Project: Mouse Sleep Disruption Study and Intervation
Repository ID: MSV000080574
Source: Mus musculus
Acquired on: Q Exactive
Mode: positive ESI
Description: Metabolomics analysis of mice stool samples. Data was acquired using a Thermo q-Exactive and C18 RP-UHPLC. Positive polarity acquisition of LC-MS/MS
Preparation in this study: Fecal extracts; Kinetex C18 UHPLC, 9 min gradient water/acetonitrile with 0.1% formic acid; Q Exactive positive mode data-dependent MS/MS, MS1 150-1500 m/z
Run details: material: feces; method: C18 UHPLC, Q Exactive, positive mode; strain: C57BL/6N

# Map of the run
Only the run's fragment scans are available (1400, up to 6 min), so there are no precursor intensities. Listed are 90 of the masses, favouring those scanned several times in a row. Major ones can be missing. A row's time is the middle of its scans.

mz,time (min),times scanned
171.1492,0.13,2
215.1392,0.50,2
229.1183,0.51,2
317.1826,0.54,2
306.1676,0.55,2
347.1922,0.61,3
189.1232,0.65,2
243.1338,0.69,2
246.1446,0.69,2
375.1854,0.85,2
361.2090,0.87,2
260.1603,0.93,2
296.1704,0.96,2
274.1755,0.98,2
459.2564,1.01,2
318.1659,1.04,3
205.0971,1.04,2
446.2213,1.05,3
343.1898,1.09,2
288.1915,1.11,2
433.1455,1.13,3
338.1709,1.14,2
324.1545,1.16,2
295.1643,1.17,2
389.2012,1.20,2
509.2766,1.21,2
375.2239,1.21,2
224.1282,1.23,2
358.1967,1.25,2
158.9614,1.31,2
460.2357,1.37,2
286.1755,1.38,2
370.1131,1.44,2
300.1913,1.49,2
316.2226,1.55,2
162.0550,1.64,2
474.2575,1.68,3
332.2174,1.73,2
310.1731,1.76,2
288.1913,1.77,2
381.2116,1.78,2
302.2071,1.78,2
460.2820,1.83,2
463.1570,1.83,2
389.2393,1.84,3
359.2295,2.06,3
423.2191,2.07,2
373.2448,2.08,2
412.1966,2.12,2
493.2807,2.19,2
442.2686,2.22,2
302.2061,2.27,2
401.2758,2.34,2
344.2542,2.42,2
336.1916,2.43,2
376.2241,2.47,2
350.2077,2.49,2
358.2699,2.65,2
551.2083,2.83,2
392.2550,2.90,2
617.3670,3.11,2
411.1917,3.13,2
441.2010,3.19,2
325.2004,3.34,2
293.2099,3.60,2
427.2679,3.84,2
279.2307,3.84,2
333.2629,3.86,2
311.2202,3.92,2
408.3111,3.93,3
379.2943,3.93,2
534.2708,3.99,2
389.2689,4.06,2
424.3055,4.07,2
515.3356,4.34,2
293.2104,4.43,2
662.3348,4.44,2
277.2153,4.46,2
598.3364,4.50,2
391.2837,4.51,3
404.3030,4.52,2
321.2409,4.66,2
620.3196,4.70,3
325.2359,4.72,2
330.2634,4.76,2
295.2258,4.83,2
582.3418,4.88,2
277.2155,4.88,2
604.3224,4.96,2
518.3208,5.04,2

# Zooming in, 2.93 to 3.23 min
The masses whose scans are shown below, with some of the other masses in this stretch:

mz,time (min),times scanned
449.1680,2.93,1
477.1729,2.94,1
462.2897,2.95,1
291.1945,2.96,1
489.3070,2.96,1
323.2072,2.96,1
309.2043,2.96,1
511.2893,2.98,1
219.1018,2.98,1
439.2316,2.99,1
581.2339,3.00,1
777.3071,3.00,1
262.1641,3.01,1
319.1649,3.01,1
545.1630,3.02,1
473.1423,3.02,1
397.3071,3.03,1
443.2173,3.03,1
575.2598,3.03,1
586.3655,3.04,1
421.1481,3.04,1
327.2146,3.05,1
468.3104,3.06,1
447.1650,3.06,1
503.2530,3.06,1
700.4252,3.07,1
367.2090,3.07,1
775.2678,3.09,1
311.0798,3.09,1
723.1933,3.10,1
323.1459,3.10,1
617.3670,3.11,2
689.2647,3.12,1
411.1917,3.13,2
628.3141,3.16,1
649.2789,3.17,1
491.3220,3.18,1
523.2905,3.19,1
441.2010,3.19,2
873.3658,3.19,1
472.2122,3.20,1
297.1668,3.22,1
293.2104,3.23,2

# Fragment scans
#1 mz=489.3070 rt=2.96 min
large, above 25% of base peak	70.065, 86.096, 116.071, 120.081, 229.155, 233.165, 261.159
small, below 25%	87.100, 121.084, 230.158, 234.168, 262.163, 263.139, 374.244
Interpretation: Likely formula C26H40N4O5 ([M+H]+, ion C26H41N4O5+). Estimated probability 0.98. Class: Polypeptides.
Candidates for C26H40N4O5 [M+H]+, with the chance of each:
  0.09 CCC(C)C(N)C(=O)NC(Cc1ccccc1)C(=O)NC(C(=O)N1CCCC1C(=O)O)C(C)CC (in silico)
  0.03 CCC(C)C(N)C(=O)NC(Cc1ccccc1)C(=O)NC(CC(C)C)C(=O)N1CCCC1C(=O)O (in silico)
  0.03 CCC(C)C(NC(=O)C(Cc1ccccc1)NC(=O)C(N)CC(C)C)C(=O)N1CCCC1C(=O)O (in silico)
  0.85 not listed
Annotated peaks:
  70.065 C4H8N+
  86.096 C5H12N+
  116.071 C5H10NO2+
  120.081 C8H10N+
  229.155 C11H21N2O3+
  233.165 C14H21N2O+
  261.159 C15H21N2O2+
  263.139 C14H19N2O3+
  374.244 C21H32N3O3+

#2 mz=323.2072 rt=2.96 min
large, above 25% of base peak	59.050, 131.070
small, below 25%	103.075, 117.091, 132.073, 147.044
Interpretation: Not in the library, but it fragments like PPG (5) (CC(O)COC(C)COC(C)COC(C)COC(C)CO) offset by +13.9793 = +O -H2. Ion C15H31O7+, neutral C15H30O7. Probably CH2 oxidized to a carbonyl; the site is not known. Treat the relationship as a lead only.
Annotated peaks:
  59.050 C3H7O+
  117.091 C6H13O2+
  131.070 C6H11O3+

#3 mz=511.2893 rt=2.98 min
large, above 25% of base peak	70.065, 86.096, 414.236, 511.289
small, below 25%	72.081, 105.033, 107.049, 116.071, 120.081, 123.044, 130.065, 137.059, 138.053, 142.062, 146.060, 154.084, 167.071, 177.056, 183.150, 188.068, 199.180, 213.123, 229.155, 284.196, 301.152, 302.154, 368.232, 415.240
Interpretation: Comes out with scan 1, and the two masses fit one molecule, C26H40N4O5, as [M+H]+ there and [M+Na]+ here. So this ion is probably C26H40N4NaO5+.
Annotated peaks:
  70.065 C4H8N+
  72.081 C4H10N+
  86.096 C5H12N+
  105.033 C7H5O+
  107.049 C7H7O+
  116.071 C5H10NO2+
  120.081 C8H10N+
  123.044 C7H7O2+
  130.065 C9H8N+
  137.059 C8H9O2+
  138.053 C5H9NNaO2+
  142.062 C8H9NNa+
  146.060 C9H8NO+
  154.084 C6H13NNaO2+
  167.071 C9H11O3+
  177.056 C10H9O3+
  183.150 C10H19N2O+
  188.068 C9H11NNaO2+
  199.180 C11H23N2O+
  213.123 C10H17N2O3+
  511.289 C26H40N4NaO5+ precursor

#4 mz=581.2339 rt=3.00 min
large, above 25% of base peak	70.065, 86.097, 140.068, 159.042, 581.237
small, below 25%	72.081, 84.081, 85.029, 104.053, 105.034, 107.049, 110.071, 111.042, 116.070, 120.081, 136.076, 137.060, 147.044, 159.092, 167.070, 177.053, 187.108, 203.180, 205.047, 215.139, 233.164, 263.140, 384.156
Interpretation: Tentative composition C27H37N2O12+. This ion alone may not settle the call. Estimated probability 0.54.
Annotated peaks:
  70.065 C4H8N+
  72.081 C4H10N+
  84.081 C5H10N+
  85.029 C4H5O2+
  86.097 C5H12N+
  105.034 C7H5O+
  107.049 C7H7O+
  116.070 C5H10NO2+
  120.081 C8H10N+
  136.076 C8H10NO+
  137.060 C8H9O2+
  147.044 C9H7O2+
  159.092 C10H11N2+
  167.070 C9H11O3+
  187.108 C8H15N2O3+
  203.180 C15H23+
  215.139 C10H19N2O3+
  233.164 C14H21N2O+
  263.140 C14H19N2O3+
  384.156 C22H24O6+•
  581.237 C27H37N2O12+ precursor

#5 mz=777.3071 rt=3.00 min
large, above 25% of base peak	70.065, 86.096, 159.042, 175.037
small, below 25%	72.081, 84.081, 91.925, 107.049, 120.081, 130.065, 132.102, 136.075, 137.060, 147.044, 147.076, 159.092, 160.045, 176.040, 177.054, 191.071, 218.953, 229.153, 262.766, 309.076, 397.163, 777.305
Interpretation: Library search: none. No formula scored well. Small ions: 159.092 C10H11N2+, 130.065 C9H8N+, 120.081 C8H10N+, 86.096 C5H12N+, 72.081 C4H10N+, 70.065 C4H8N+.

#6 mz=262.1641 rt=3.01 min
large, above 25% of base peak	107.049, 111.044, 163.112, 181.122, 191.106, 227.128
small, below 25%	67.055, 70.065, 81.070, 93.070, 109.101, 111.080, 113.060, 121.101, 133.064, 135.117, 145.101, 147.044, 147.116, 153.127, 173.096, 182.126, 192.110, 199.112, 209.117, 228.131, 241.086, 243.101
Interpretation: The ion is C12H24NO5+. Estimated probability 1.00.
Annotated peaks:
  67.055 C5H7+
  81.070 C6H9+
  93.070 C7H9+
  107.049 C7H7O+
  109.101 C8H13+
  111.044 C6H7O2+
  111.080 C7H11O+
  113.060 C6H9O2+
  121.101 C9H13+
  133.064 C9H9O+
  135.117 C10H15+
  145.101 C11H13+
  147.116 C11H15+
  153.127 C10H17O+
  163.112 C11H15O+
  173.096 C12H13O+
  181.122 C11H17O2+
  191.106 C12H15O2+
  209.117 C12H17O3+ (2 H2O + NH3 lost)
  227.128 C12H19O4+ (H2O + NH3 lost)

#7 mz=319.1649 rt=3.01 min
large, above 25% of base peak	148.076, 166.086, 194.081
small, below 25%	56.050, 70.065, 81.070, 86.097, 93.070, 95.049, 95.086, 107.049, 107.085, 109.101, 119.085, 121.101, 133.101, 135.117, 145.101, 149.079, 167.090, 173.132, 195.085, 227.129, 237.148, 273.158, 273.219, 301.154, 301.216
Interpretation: Likely formula C17H22N2O4 ([M+H]+, ion C17H23N2O4+). Estimated probability 0.87.
Annotated peaks:
  56.050 C3H6N+
  70.065 C4H8N+
  81.070 C6H9+
  86.097 C5H12N+
  93.070 C7H9+
  95.049 C6H7O+
  95.086 C7H11+
  107.049 C7H7O+
  107.085 C8H11+
  109.101 C8H13+
  119.085 C9H11+
  121.101 C9H13+
  133.101 C10H13+
  135.117 C10H15+
  145.101 C11H13+
  148.076 C9H10NO+
  166.086 C9H12NO2+
  173.132 C13H17+
  194.081 C10H12NO3+
  227.129 C12H19O4+ (C5H4N2 lost)
  237.148 C14H21O3+ (C3H2N2O lost)
  273.158 C16H21N2O2+ (CH2O2 lost)
  301.154 C17H21N2O3+ (H2O lost)

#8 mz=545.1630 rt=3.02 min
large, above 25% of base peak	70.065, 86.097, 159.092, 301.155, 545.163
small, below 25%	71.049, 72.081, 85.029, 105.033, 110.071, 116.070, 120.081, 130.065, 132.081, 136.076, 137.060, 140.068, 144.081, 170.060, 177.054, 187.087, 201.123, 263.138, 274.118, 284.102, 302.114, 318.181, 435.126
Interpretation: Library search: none. No formula scored well. Small ions: 144.081 C10H10N+, 132.081 C9H10N+, 130.065 C9H8N+, 120.081 C8H10N+, 116.070 C5H10NO2+, 86.097 C5H12N+, 85.029 C4H5O2+, 72.081 C4H10N+, 70.065 C4H8N+.

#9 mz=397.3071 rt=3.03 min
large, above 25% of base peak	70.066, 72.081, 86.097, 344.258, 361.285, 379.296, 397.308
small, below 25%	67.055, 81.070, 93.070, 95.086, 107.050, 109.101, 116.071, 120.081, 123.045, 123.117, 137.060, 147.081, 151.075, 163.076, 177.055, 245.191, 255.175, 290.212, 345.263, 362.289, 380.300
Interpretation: Likely formula C22H40N2O4 ([M+H]+, ion C22H41N2O4+). Estimated probability 0.95.
Annotated peaks:
  67.055 C5H7+
  70.066 C4H8N+
  72.081 C4H10N+
  81.070 C6H9+
  86.097 C5H12N+
  93.070 C7H9+
  95.086 C7H11+
  107.050 C7H7O+
  109.101 C8H13+
  116.071 C5H10NO2+
  120.081 C8H10N+
  123.045 C7H7O2+
  123.117 C9H15+
  137.060 C8H9O2+
  147.081 C10H11O+
  151.075 C9H11O2+
  163.076 C10H11O2+
  177.055 C10H9O3+
  344.258 C22H34NO2+ (2 H2O + NH3 lost)
  361.285 C22H37N2O2+ (2 H2O lost)
  379.296 C22H39N2O3+ (H2O lost)
  397.308 C22H41N2O4+ precursor

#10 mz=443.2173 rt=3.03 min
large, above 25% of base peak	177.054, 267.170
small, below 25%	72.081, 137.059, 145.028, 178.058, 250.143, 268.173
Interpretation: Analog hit: Diferuloyl putrescine | COc1cc(C=CC(=O)NCCCCNC(=O)C=Cc2ccc(O)c(OC)c2)ccc1O | [M+H]+ | delta +2.0157 | +H2. Formula C24H30N2O6, [M+H]+. Probably two more hydrogens (a reduced form); the site is not known. Treat the relationship as a lead only.
Annotated peaks:
  145.028 C9H5O2+
  177.054 C10H9O3+
  250.143 C14H20NO3+
  267.170 C14H23N2O3+

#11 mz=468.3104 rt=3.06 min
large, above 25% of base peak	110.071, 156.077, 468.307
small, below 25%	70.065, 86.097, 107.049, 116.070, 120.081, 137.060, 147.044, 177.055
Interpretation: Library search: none. No formula scored well. Small ions: 120.081 C8H10N+, 116.070 C5H10NO2+, 86.097 C5H12N+, 70.065 C4H8N+.

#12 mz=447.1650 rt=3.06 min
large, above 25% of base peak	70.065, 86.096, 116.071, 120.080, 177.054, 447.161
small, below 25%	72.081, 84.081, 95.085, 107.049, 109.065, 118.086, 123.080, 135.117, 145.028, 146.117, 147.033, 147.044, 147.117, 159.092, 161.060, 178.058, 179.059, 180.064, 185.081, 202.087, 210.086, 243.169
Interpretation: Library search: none. Candidate ion formulas, none certain: C24H23N4O5+, score 0.10. Small ions: 147.117 C11H15+, 135.117 C10H15+, 120.080 C8H10N+, 118.086 C5H12NO2+, 116.071 C5H10NO2+, 95.085 C7H11+, 86.096 C5H12N+, 84.081 C5H10N+, 72.081 C4H10N+, 70.065 C4H8N+.

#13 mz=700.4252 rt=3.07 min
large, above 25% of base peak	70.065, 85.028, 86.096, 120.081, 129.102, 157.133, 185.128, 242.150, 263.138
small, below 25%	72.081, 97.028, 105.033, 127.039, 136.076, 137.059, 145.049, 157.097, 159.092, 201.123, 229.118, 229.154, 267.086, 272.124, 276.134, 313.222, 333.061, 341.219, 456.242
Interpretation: Tentative composition C32H58N7O10+. Estimated probability 0.78.
Annotated peaks:
  70.065 C4H8N+
  72.081 C4H10N+
  85.028 C4H5O2+
  86.096 C5H12N+
  97.028 C5H5O2+
  105.033 C7H5O+
  120.081 C8H10N+
  127.039 C6H7O3+
  129.102 C6H13N2O+
  136.076 C8H10NO+
  137.059 C8H9O2+
  145.049 C6H9O4+
  157.097 C7H13N2O2+
  157.133 C8H17N2O+
  159.092 C10H11N2+
  185.128 C9H17N2O2+
  201.123 C9H17N2O3+
  229.154 C11H21N2O3+
  242.150 C11H20N3O3+
  276.134 C14H18N3O3+
  341.219 C16H29N4O4+

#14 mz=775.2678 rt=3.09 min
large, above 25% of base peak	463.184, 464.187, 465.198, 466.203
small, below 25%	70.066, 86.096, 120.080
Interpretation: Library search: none. No formula scored well. Small ions: 86.096 C5H12N+, 70.066 C4H8N+.

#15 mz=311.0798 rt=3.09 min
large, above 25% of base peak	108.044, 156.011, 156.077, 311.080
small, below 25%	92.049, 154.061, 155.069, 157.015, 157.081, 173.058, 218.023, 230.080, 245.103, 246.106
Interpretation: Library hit: Sulfadimethoxine; C12H14N4O4S; [M+H]+; COc1cc(NS(=O)(=O)c2ccc(N)cc2)nc(OC)n1. The spectrum does not separate it from Sulfadoxine (COc1ncnc(NS(=O)(=O)c2ccc(N)cc2)c1OC).
Annotated peaks:
  92.049 C6H6N+
  108.044 C6H6NO+
  154.061 C6H8N3O2+
  156.011 C6H6NO2S+
  156.077 C6H10N3O2+
  218.023 C6H8N3O4S+ (C6H7N lost)
  245.103 C12H13N4O2+ (H2O2S lost)
  311.080 C12H15N4O4S+ precursor

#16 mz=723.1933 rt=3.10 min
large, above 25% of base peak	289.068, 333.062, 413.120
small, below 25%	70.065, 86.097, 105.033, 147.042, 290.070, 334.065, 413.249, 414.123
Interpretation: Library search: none. No formula scored well. Small ions: 86.097 C5H12N+, 70.065 C4H8N+.

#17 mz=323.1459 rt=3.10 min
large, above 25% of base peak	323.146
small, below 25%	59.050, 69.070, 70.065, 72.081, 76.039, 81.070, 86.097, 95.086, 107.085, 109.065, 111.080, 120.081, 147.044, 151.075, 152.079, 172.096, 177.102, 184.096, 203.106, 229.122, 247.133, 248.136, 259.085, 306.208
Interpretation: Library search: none. No formula scored well. Small ions: 120.081 C8H10N+, 107.085 C8H11+, 95.086 C7H11+, 86.097 C5H12N+, 81.070 C6H9+, 76.039 C2H6NO2+, 72.081 C4H10N+, 70.065 C4H8N+, 69.070 C5H9+, 59.050 C3H7O+.

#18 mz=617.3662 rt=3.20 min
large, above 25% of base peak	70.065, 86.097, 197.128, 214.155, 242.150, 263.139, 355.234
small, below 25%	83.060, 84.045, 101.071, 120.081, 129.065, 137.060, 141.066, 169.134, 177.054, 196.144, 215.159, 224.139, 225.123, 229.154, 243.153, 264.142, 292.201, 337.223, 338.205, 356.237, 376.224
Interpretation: Likely formula C31H48N6O7 ([M+H]+, ion C31H49N6O7+). Estimated probability 0.93. Class: Polypeptides.
Annotated peaks:
  70.065 C4H8N+
  83.060 C4H7N2+
  84.045 C4H6NO+
  86.097 C5H12N+
  101.071 C4H9N2O+
  120.081 C8H10N+
  129.065 C5H9N2O2+
  137.060 C8H9O2+
  141.066 C6H9N2O2+
  169.134 C9H17N2O+
  177.054 C10H9O3+
  196.144 C10H18N3O+
  197.128 C10H17N2O2+
  214.155 C10H20N3O2+
  224.139 C11H18N3O2+
  225.123 C11H17N2O3+
  229.154 C11H21N2O3+
  242.150 C11H20N3O3+
  263.139 C14H19N2O3+
  292.201 C16H26N3O2+
  355.234 C17H31N4O4+
  376.224 C20H30N3O4+

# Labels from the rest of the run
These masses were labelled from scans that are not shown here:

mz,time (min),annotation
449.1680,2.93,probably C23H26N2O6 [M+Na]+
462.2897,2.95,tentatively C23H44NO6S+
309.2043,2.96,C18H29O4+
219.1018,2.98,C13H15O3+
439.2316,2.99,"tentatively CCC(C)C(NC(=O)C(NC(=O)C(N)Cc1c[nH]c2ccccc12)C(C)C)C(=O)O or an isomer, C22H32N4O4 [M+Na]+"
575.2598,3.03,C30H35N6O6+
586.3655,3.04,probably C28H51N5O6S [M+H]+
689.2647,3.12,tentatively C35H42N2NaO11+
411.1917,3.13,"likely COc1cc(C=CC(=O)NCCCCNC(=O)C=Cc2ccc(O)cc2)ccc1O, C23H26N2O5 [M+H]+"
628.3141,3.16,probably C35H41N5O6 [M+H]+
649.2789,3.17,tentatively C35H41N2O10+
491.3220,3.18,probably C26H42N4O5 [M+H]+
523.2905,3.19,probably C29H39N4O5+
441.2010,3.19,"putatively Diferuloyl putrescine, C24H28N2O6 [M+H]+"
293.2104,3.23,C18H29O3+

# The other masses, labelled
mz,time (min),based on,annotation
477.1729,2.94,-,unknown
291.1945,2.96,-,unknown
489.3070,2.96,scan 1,probably C26H40N4O5 [M+H]+
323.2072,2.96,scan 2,C15H31O7+
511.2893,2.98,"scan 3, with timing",probably [M+Na]+ of the molecule that gives 489.3070 (C26H40N4O5)
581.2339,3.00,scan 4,tentatively C27H37N2O12+
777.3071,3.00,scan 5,unknown
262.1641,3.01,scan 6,C12H24NO5+
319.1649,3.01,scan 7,probably C17H22N2O4 [M+H]+
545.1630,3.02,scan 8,unknown
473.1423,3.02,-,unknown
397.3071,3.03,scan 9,probably C22H40N2O4 [M+H]+
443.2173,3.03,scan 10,probably C24H30N2O6 [M+H]+
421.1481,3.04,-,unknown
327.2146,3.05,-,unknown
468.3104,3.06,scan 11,unknown
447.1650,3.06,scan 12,unknown
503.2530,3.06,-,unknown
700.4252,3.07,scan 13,tentatively C32H58N7O10+
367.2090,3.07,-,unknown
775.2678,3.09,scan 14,unknown
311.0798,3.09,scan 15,"putatively Sulfadimethoxine or an isomer, C12H14N4O4S [M+H]+, often an added standard"
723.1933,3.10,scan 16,unknown
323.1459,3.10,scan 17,unknown
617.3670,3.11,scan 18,probably C31H48N6O7 [M+H]+
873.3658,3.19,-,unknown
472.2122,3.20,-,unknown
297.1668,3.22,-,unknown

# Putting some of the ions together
- At 2.96 min, 2 masses probably come from one molecule, C26H40N4O5: 489.3070 [M+H]+ and 511.2893 [M+Na]+.